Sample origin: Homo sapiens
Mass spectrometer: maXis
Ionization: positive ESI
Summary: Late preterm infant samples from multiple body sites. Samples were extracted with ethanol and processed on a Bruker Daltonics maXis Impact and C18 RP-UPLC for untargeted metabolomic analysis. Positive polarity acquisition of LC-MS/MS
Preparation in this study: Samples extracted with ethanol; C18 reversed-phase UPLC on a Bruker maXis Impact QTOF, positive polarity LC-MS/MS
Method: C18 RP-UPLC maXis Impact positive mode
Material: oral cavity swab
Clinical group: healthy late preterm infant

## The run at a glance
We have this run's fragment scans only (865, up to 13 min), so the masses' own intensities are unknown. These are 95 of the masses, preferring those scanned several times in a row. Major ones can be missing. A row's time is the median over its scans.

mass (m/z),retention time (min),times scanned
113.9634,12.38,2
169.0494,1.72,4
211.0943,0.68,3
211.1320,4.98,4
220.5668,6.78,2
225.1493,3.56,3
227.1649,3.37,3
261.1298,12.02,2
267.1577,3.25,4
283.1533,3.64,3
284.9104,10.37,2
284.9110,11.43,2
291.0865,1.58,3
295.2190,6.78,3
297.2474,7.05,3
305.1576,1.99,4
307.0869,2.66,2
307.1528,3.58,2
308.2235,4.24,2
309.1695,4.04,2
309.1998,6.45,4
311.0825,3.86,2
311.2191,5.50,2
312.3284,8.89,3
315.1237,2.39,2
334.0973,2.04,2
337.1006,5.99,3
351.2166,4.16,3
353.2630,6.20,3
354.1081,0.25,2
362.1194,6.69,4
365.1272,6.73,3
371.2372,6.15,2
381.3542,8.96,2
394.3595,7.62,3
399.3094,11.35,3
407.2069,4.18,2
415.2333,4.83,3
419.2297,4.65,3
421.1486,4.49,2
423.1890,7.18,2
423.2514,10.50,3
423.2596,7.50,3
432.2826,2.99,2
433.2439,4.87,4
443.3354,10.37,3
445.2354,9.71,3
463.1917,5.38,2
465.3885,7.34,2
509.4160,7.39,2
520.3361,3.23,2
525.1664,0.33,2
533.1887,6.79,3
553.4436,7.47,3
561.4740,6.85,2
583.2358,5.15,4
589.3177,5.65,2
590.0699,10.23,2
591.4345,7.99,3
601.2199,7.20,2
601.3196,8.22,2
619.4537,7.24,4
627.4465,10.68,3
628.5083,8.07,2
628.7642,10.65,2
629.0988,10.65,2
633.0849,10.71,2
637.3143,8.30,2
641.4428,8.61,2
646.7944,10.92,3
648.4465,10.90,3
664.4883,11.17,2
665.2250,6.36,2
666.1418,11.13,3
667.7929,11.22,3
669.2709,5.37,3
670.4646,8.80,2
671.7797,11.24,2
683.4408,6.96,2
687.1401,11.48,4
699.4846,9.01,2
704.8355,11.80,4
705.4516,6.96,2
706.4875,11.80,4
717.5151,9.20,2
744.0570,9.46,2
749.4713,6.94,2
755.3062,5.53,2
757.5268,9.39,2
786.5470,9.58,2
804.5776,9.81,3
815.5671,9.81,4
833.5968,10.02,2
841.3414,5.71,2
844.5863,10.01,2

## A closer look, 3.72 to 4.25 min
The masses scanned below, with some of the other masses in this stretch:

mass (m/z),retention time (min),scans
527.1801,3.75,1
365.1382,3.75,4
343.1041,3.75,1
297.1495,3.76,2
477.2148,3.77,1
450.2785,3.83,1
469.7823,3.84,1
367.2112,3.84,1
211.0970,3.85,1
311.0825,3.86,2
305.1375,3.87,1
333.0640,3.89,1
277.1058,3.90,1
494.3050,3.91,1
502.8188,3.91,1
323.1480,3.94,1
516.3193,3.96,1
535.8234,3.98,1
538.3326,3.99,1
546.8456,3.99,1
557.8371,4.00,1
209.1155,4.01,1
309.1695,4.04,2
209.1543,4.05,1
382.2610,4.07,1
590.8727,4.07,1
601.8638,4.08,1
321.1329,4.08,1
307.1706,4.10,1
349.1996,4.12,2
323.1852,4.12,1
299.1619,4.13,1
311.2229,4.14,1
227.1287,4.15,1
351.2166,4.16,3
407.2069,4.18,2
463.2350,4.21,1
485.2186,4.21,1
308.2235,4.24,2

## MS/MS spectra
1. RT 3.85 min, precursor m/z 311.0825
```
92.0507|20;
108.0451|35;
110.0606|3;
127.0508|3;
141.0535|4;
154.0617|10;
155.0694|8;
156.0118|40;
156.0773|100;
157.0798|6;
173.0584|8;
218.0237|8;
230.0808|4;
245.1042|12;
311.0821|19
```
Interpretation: [M+H]+ of C12H14N4O4S, probably Sulfadimethoxine, COc1cc(NS(=O)(=O)c2ccc(N)cc2)nc(OC)n1. Class: Benzene and substituted derivatives.
Chance of each structure for C12H14N4O4S [M+H]+:
- 79% Sulfadimethoxine, COc1cc(NS(=O)(=O)c2ccc(N)cc2)nc(OC)n1
- 9% sulphamoprine, COc1cc(OC)nc(NS(=O)(=O)c2ccc(N)cc2)n1
- 5% Sulfadoxine, COc1ncnc(NS(=O)(=O)c2ccc(N)cc2)c1OC
- 7% other
Peak formulas, by exact mass:
- 92.0507: C6H6N+ from *c1ccc(N)cc1
- 108.0451: C6H6NO+
- 154.0617: C6H8N3O2+ from *Nc1cc(OC)nc(OC)n1
- 155.0694: C8H11O3+
- 156.0118: C6H6NO2S+ from *S(=O)(=O)c1ccc(N)cc1
- 156.0773: C6H10N3O2+ from *Nc1cc(OC)nc(OC)n1
- 218.0237: C6H8N3O4S+ from *S(=O)(=O)Nc1cc(OC)nc(OC)n1
- 245.1042: C12H13N4O2+ (loss of H2O2S)
- 311.0821: C12H15N4O4S+ (precursor)

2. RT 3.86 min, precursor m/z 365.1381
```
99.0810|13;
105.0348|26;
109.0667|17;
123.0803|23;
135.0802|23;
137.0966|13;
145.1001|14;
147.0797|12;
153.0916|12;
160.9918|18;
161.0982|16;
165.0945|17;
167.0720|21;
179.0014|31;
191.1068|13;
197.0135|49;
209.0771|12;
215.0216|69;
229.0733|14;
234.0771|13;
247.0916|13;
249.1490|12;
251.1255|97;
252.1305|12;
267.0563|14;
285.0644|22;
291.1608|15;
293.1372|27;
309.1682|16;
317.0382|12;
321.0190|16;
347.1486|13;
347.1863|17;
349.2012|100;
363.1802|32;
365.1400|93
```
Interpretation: Best ion formula, uncertain: C20H22NaO5+. Another ion of the same compound would help confirm this.

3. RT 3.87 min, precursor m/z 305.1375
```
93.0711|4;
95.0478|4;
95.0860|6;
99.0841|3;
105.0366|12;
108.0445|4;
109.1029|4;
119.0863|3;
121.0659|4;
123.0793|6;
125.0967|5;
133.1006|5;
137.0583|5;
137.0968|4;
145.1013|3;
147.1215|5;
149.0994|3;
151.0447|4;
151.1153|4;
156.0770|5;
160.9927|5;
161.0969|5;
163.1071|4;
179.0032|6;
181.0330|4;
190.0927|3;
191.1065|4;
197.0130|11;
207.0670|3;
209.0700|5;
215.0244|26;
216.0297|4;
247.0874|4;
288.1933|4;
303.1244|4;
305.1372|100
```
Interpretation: Best ion formula, uncertain: C15H22NaO5+. A better scan would help confirm this.

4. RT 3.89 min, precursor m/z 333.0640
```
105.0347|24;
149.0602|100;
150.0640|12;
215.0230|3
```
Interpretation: Elutes with scan 1, and together they fit one molecule, C12H14N4O4S, as [M+H]+ there and [M+Na]+ here. [M+Na]+ of C12H14N4O4S, probably Sulfadimethoxine, COc1cc(NS(=O)(=O)c2ccc(N)cc2)nc(OC)n1. Class: Benzene and substituted derivatives. Another ion of the same compound would help confirm this.
Peak formulas, by exact mass:
- 105.0347: C7H5O+
- 149.0602: C9H9O2+

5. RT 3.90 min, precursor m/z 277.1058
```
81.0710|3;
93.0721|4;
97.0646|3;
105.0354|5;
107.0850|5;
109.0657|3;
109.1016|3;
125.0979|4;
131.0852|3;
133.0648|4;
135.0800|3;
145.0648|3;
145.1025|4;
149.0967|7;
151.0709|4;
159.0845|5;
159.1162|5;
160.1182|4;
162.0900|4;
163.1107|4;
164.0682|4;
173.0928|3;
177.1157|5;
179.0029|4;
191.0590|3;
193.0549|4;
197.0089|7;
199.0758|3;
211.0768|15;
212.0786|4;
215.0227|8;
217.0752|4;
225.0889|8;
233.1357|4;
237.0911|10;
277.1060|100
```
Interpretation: Best ion formula, uncertain: C13H18NaO5+. A better scan would help confirm this.

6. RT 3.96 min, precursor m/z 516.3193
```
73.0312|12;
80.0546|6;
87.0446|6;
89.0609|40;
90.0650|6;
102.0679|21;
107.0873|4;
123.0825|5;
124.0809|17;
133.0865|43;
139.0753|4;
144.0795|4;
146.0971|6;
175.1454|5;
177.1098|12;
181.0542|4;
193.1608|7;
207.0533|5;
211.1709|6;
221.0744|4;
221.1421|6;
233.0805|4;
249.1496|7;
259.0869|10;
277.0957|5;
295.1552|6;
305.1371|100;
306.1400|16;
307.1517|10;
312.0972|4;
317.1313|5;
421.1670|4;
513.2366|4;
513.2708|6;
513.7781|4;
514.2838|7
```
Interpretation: Best ion formula, uncertain: C26H46NO9+. A better scan would help confirm this. Some main peaks are unassigned, so the spectrum may be mixed.

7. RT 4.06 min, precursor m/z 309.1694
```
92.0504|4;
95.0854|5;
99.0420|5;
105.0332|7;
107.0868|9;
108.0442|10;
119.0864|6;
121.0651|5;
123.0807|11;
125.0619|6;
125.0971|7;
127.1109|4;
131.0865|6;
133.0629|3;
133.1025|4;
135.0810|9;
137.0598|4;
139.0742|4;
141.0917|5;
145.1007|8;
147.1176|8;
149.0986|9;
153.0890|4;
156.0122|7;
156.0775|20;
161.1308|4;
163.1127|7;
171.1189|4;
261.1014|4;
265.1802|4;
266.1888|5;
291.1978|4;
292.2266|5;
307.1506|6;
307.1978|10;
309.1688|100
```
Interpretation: Best ion formula, uncertain: C17H25O5+. A better scan would help confirm this.
Peak formulas, by exact mass:
- 95.0854: C7H11+
- 105.0332: C7H5O+
- 107.0868: C8H11+
- 119.0864: C9H11+
- 121.0651: C8H9O+
- 123.0807: C8H11O+
- 125.0971: C8H13O+
- 127.1109: C8H15O+
- 131.0865: C10H11+
- 133.1025: C10H13+
- 135.0810: C9H11O+
- 137.0598: C8H9O2+
- 139.0742: C8H11O2+
- 141.0917: C8H13O2+
- 145.1007: C11H13+
- 147.1176: C11H15+
- 161.1308: C12H17+
- 163.1127: C11H15O+
- 171.1189: C13H15+
- 265.1802: C16H25O3+ (loss of CO2)
- 309.1688: C17H25O5+ (precursor)

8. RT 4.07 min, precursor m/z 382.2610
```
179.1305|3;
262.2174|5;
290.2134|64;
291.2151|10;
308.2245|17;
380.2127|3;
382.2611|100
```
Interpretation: Likely formula C21H35NO5 ([M+H]+, ion C21H36NO5+).
Peak formulas, by exact mass:
- 262.2174: C17H28NO+
- 290.2134: C18H28NO2+ (loss of C3H8O3)
- 308.2245: C18H30NO3+ (loss of C3H6O2)
- 382.2611: C21H36NO5+ (precursor)

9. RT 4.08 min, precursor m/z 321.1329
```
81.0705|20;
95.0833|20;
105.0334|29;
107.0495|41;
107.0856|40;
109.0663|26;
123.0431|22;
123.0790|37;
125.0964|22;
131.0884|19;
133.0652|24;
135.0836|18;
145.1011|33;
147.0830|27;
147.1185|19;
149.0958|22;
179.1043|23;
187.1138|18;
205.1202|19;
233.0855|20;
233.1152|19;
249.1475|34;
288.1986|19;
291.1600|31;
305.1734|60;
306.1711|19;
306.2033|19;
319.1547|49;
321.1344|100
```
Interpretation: Likely formula C15H22O6 ([M+Na]+, ion C15H22NaO6+). A better scan would help confirm this.
Chance of each structure for C15H22O6 [M+Na]+:
- 37% 2-[2-[2-(2-hydroxyethoxy)ethoxy]ethoxy]ethyl benzoate, O=C(OCCOCCOCCOCCO)c1ccccc1
- 63% other
Peak formulas, by exact mass:
- 81.0705: C6H9+
- 105.0334: C7H5O+
- 107.0495: C7H7O+
- 107.0856: C8H11+
- 109.0663: C7H9O+
- 125.0964: C8H13O+
- 133.0652: C9H9O+
- 145.1011: C11H13+
- 147.1185: C11H15+
- 149.0958: C10H13O+
- 179.1043: C9H16NaO2+
- 187.1138: C13H15O+
- 321.1344: C15H22NaO6+ (precursor)

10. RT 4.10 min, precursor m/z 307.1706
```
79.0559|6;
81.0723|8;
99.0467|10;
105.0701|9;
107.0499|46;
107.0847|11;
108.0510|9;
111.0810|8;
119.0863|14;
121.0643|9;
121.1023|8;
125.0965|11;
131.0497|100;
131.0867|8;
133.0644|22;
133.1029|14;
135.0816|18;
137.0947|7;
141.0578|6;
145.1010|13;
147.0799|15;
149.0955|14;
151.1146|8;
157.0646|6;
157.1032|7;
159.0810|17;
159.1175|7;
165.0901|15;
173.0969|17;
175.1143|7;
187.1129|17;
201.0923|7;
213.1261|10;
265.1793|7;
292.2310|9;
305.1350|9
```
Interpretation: Best ion formula, uncertain: C21H23O2+. May be an in-source fragment.
Peak formulas, by exact mass:
- 79.0559: C6H7+
- 105.0701: C8H9+
- 107.0499: C7H7O+
- 107.0847: C8H11+
- 111.0810: C7H11O+
- 119.0863: C9H11+
- 121.0643: C8H9O+
- 121.1023: C9H13+
- 125.0965: C8H13O+
- 131.0497: C9H7O+
- 131.0867: C10H11+
- 133.0644: C9H9O+
- 133.1029: C10H13+
- 135.0816: C9H11O+
- 137.0947: C9H13O+
- 145.1010: C11H13+
- 147.0799: C10H11O+
- 149.0955: C10H13O+
- 157.0646: C11H9O+
- 157.1032: C12H13+
- 159.0810: C11H11O+
- 159.1175: C12H15+
- 165.0901: C10H13O2+
- 173.0969: C12H13O+
- 187.1129: C13H15O+
- 201.0923: C13H13O2+
- 213.1261: C15H17O+ (loss of C6H6O)

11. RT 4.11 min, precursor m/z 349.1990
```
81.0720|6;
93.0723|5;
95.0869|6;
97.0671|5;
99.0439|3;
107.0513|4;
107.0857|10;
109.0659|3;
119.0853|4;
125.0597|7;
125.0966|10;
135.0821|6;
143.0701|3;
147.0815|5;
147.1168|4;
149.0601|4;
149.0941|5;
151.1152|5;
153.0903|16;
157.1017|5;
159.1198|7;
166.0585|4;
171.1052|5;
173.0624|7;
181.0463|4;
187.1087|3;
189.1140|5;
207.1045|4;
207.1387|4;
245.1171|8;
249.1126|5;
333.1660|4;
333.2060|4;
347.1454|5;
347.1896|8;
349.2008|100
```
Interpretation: Best ion formula, uncertain: C20H29O5+.
Peak formulas, by exact mass:
- 95.0869: C7H11+
- 99.0439: C5H7O2+
- 107.0857: C8H11+
- 109.0659: C7H9O+
- 119.0853: C9H11+
- 125.0597: C7H9O2+
- 125.0966: C8H13O+
- 135.0821: C9H11O+
- 143.0701: C7H11O3+
- 147.0815: C10H11O+
- 147.1168: C11H15+
- 149.0601: C9H9O2+
- 153.0903: C9H13O2+
- 157.1017: C12H13+
- 189.1140: C9H17O4+
- 207.1387: C13H19O2+
- 245.1171: C15H17O3+
- 249.1126: C14H17O4+
- 333.1660: C19H25O5+ (loss of CH4)
- 349.2008: C20H29O5+ (precursor)

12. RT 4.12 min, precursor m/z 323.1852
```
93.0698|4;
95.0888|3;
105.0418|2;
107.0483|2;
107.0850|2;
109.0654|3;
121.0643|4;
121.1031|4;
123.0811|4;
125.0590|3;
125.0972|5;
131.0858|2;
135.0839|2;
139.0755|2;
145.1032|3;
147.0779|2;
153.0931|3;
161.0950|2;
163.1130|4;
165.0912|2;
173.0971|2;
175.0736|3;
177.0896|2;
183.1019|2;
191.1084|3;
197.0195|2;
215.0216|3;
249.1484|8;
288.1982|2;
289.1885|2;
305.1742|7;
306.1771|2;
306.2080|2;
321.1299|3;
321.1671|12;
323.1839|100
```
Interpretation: Best ion formula, uncertain: C18H27O5+.
Peak formulas, by exact mass:
- 93.0698: C7H9+
- 107.0483: C7H7O+
- 107.0850: C8H11+
- 109.0654: C7H9O+
- 121.0643: C8H9O+
- 121.1031: C9H13+
- 123.0811: C8H11O+
- 125.0590: C7H9O2+
- 125.0972: C8H13O+
- 131.0858: C10H11+
- 139.0755: C8H11O2+
- 161.0950: C11H13O+
- 163.1130: C11H15O+
- 165.0912: C10H13O2+
- 173.0971: C12H13O+
- 175.0736: C11H11O2+
- 177.0896: C11H13O2+
- 183.1019: C10H15O3+
- 191.1084: C12H15O2+
- 249.1484: C15H21O3+ (loss of C3H6O2)
- 305.1742: C18H25O4+ (loss of H2O)
- 323.1839: C18H27O5+ (precursor)

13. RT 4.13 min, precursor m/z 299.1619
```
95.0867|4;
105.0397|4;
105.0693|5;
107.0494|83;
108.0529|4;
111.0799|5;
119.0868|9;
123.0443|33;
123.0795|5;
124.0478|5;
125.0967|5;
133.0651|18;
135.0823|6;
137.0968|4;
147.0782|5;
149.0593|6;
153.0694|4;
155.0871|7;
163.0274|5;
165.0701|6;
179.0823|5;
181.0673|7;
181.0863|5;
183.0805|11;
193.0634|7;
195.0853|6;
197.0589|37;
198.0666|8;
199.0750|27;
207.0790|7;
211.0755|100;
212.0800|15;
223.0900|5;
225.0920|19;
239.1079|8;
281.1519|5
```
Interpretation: Likely formula C19H22O3 ([M+H]+, ion C19H23O3+).
Chance of each structure for C19H22O3 [M+H]+:
- 23% Acerogenin B, Oc1ccc2cc1Oc1ccc(cc1)CCCCC(O)CC2
- 10% acerogenin A, Oc1ccc2cc1Oc1ccc(cc1)CCC(O)CCCC2
- 67% other
Peak formulas, by exact mass:
- 95.0867: C7H11+
- 105.0693: C8H9+
- 107.0494: C7H7O+
- 111.0799: C7H11O+
- 119.0868: C9H11+
- 123.0443: C7H7O2+
- 123.0795: C8H11O+
- 125.0967: C8H13O+
- 133.0651: C9H9O+
- 135.0823: C9H11O+
- 137.0968: C9H13O+
- 149.0593: C9H9O2+
- 153.0694: C12H9+
- 155.0871: C12H11+
- 165.0701: C13H9+
- 181.0863: C10H13O3+
- 183.0805: C13H11O+
- 197.0589: C13H9O2+
- 199.0750: C13H11O2+
- 211.0755: C14H11O2+ (loss of C5H12O)
- 225.0920: C15H13O2+ (loss of C4H10O)
- 239.1079: C16H15O2+ (loss of C3H8O)
- 281.1519: C19H21O2+ (loss of H2O)

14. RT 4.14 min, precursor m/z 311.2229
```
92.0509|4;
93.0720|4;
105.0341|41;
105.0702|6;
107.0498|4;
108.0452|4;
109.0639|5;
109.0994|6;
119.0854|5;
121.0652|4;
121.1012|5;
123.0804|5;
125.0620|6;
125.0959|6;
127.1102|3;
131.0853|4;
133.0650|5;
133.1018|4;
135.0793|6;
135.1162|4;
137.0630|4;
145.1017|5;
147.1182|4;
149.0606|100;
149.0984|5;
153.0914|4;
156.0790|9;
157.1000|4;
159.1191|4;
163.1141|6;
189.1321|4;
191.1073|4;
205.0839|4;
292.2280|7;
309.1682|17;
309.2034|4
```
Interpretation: Best ion formula, uncertain: C18H31O4+.
Peak formulas, by exact mass:
- 105.0341: C7H5O+
- 105.0702: C8H9+
- 107.0498: C7H7O+
- 109.0639: C7H9O+
- 109.0994: C8H13+
- 119.0854: C9H11+
- 121.1012: C9H13+
- 123.0804: C8H11O+
- 125.0959: C8H13O+
- 131.0853: C10H11+
- 133.0650: C9H9O+
- 133.1018: C10H13+
- 135.0793: C9H11O+
- 145.1017: C11H13+
- 149.0606: C9H9O2+
- 157.1000: C12H13+

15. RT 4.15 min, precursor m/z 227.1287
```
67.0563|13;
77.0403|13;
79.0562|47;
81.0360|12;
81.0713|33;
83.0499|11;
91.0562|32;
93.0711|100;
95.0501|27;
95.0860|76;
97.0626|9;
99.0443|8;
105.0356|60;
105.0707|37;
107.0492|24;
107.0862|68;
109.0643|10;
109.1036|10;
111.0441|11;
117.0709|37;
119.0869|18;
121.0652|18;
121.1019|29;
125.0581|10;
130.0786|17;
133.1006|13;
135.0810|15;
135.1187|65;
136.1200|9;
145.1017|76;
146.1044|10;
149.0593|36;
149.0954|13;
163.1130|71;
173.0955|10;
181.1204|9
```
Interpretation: Likely formula C12H18O4 ([M+H]+, ion C12H19O4+). A better scan would help confirm this.
Peak formulas, by exact mass:
- 77.0403: C6H5+
- 81.0713: C6H9+
- 83.0499: C5H7O+
- 91.0562: C7H7+
- 93.0711: C7H9+
- 95.0501: C6H7O+
- 95.0860: C7H11+
- 99.0443: C5H7O2+
- 105.0707: C8H9+
- 107.0492: C7H7O+
- 107.0862: C8H11+
- 109.0643: C7H9O+
- 111.0441: C6H7O2+
- 117.0709: C9H9+
- 119.0869: C9H11+
- 121.0652: C8H9O+
- 121.1019: C9H13+
- 125.0581: C7H9O2+
- 133.1006: C10H13+ (loss of C2H6O4)
- 135.0810: C9H11O+ (loss of C3H8O3)
- 135.1187: C10H15+ (loss of C2H4O4)
- 145.1017: C11H13+
- 149.0593: C9H9O2+
- 149.0954: C10H13O+ (loss of C2H6O3)
- 163.1130: C11H15O+ (loss of CH2O2 + H2O)
- 173.0955: C12H13O+ (loss of 3 H2O)
- 181.1204: C11H17O2+ (loss of CH2O2)

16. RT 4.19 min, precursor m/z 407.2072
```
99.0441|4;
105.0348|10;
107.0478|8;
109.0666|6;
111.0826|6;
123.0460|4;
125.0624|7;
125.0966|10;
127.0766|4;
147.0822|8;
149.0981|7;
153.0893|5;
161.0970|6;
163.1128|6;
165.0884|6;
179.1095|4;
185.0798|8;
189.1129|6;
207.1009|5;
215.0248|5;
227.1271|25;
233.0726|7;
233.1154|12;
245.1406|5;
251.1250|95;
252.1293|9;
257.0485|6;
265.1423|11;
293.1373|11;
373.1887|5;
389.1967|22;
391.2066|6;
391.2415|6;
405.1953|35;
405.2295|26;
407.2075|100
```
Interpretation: Best ion formula, uncertain: C22H31O7+. A better scan would help confirm this.
Peak formulas, by exact mass:
- 99.0441: C5H7O2+
- 105.0348: C7H5O+
- 107.0478: C7H7O+
- 109.0666: C7H9O+
- 123.0460: C7H7O2+
- 125.0966: C8H13O+
- 127.0766: C7H11O2+
- 147.0822: C10H11O+
- 153.0893: C9H13O2+
- 161.0970: C11H13O+
- 163.1128: C11H15O+
- 185.0798: C9H13O4+
- 189.1129: C9H17O4+
- 207.1009: C12H15O3+
- 227.1271: C12H19O4+
- 233.1154: C14H17O3+
- 245.1406: C12H21O5+
- 251.1250: C14H19O4+
- 265.1423: C15H21O4+
- 293.1373: C16H21O5+
- 389.1967: C22H29O6+ (loss of H2O)
- 407.2075: C22H31O7+ (precursor)

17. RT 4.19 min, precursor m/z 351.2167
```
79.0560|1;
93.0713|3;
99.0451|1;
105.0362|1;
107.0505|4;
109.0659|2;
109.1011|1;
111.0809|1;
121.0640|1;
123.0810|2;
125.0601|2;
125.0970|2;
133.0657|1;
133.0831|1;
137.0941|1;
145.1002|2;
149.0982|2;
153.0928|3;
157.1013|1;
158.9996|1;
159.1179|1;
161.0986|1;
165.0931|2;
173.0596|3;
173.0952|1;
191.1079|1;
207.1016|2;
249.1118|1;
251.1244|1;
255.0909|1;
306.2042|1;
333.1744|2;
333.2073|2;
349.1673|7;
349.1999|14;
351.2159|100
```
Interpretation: Best ion formula, uncertain: C20H31O5+.
Peak formulas, by exact mass:
- 79.0560: C6H7+
- 93.0713: C7H9+
- 99.0451: C5H7O2+
- 107.0505: C7H7O+
- 109.0659: C7H9O+
- 109.1011: C8H13+
- 111.0809: C7H11O+
- 121.0640: C8H9O+
- 123.0810: C8H11O+
- 125.0601: C7H9O2+
- 125.0970: C8H13O+
- 133.0657: C9H9O+
- 145.1002: C11H13+
- 153.0928: C9H13O2+
- 157.1013: C12H13+
- 159.1179: C12H15+
- 173.0596: C11H9O2+
- 173.0952: C12H13O+
- 191.1079: C12H15O2+
- 207.1016: C12H15O3+
- 249.1118: C14H17O4+
- 333.2073: C20H29O4+ (loss of H2O)
- 351.2159: C20H31O5+ (precursor)

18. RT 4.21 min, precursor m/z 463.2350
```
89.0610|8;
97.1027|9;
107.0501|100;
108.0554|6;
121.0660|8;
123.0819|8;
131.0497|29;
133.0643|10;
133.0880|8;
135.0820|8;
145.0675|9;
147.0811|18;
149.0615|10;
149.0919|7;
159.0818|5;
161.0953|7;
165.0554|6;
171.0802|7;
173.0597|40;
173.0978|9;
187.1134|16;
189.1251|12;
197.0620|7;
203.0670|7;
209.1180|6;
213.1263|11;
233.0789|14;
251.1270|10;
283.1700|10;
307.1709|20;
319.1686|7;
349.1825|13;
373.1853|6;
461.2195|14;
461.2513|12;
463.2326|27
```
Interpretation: [M+H]+ of C25H34O8; a weak lead is OCC1OC(OC(CCCCc2ccc(O)cc2)CCc2ccc(O)cc2)C(O)C(O)C1O or something close to it.
Peak formulas, by exact mass:
- 89.0610: C4H9O2+
- 97.1027: C7H13+
- 107.0501: C7H7O+
- 121.0660: C8H9O+
- 123.0819: C8H11O+
- 131.0497: C9H7O+
- 133.0643: C9H9O+
- 135.0820: C9H11O+
- 147.0811: C10H11O+
- 149.0615: C9H9O2+
- 159.0818: C11H11O+
- 161.0953: C11H13O+
- 165.0554: C9H9O3+
- 171.0802: C12H11O+
- 173.0597: C11H9O2+
- 173.0978: C12H13O+
- 187.1134: C13H15O+
- 197.0620: C13H9O2+
- 209.1180: C12H17O3+
- 213.1263: C15H17O+
- 233.0789: C13H13O4+
- 251.1270: C14H19O4+
- 283.1700: C19H23O2+
- 319.1686: C22H23O2+
- 373.1853: C18H29O8+ (loss of C7H6)
- 463.2326: C25H35O8+ (precursor)

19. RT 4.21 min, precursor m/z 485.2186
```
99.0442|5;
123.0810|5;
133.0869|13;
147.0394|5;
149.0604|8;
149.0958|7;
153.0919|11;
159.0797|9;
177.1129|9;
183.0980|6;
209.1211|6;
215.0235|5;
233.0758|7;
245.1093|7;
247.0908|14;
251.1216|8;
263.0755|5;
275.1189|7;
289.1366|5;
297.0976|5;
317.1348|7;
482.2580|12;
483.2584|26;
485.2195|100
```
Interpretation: Elutes with scan 18, and together they fit one molecule, C25H34O8, as [M+H]+ there and [M+Na]+ here. So this ion is probably C25H34NaO8+.
Peak formulas, by exact mass:
- 99.0442: C5H7O2+
- 123.0810: C8H11O+
- 133.0869: C6H13O3+
- 149.0604: C9H9O2+
- 149.0958: C10H13O+
- 153.0919: C9H13O2+
- 177.1129: C8H17O4+
- 183.0980: C8H16NaO3+
- 233.0758: C11H14NaO4+
- 485.2195: C25H34NaO8+ (precursor)

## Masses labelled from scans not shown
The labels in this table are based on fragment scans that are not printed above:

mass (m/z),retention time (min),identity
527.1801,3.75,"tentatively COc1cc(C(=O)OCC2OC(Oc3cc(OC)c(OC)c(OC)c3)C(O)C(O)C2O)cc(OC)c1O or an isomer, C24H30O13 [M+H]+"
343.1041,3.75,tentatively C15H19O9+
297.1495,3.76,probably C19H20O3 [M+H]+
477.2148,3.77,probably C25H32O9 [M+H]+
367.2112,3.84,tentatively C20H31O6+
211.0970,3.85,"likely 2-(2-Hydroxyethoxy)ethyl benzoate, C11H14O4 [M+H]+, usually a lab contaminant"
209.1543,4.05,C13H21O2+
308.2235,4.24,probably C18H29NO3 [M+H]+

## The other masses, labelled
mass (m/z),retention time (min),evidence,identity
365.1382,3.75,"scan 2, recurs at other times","tentatively C20H22NaO5+ (perhaps background, or a peak's tail)"
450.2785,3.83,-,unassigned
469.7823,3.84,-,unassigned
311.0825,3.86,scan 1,"likely Sulfadimethoxine, C12H14N4O4S [M+H]+, often an added standard"
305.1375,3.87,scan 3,tentatively C15H22NaO5+
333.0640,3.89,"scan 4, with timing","probably [M+Na]+ of the molecule that gives 311.0825 (likely Sulfadimethoxine), often an added standard"
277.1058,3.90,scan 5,tentatively C13H18NaO5+
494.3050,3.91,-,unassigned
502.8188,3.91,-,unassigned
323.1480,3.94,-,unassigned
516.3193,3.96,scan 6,tentatively C26H46NO9+ (the spectrum may be mixed)
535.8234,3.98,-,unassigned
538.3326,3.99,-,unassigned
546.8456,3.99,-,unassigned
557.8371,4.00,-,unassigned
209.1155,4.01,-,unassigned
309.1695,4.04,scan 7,tentatively C17H25O5+
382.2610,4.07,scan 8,probably C21H35NO5 [M+H]+
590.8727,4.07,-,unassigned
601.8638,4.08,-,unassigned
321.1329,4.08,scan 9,probably C15H22O6 [M+Na]+
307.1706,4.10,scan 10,tentatively C21H23O2+
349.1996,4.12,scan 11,tentatively C20H29O5+
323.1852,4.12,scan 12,tentatively C18H27O5+
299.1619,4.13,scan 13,probably C19H22O3 [M+H]+
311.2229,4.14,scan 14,tentatively C18H31O4+
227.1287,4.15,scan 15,probably C12H18O4 [M+H]+
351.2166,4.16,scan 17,tentatively C20H31O5+
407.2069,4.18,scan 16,tentatively C22H31O7+
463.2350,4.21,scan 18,"tentatively OCC1OC(OC(CCCCc2ccc(O)cc2)CCc2ccc(O)cc2)C(O)C(O)C1O or an isomer, C25H34O8 [M+H]+"
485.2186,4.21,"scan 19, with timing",probably [M+Na]+ of the molecule that gives 463.2350 (C25H34O8)

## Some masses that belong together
- At 3.86 min, 2 masses probably come from one molecule, likely Sulfadimethoxine (C12H14N4O4S), often an added standard: 311.0825 [M+H]+ and 333.0640 [M+Na]+.
- At 4.21 min, 2 masses probably come from one molecule, tentatively OCC1OC(OC(CCCCc2ccc(O)cc2)CCc2ccc(O)cc2)C(O)C(O)C1O or an isomer (C25H34O8): 463.2350 [M+H]+ and 485.2186 [M+Na]+.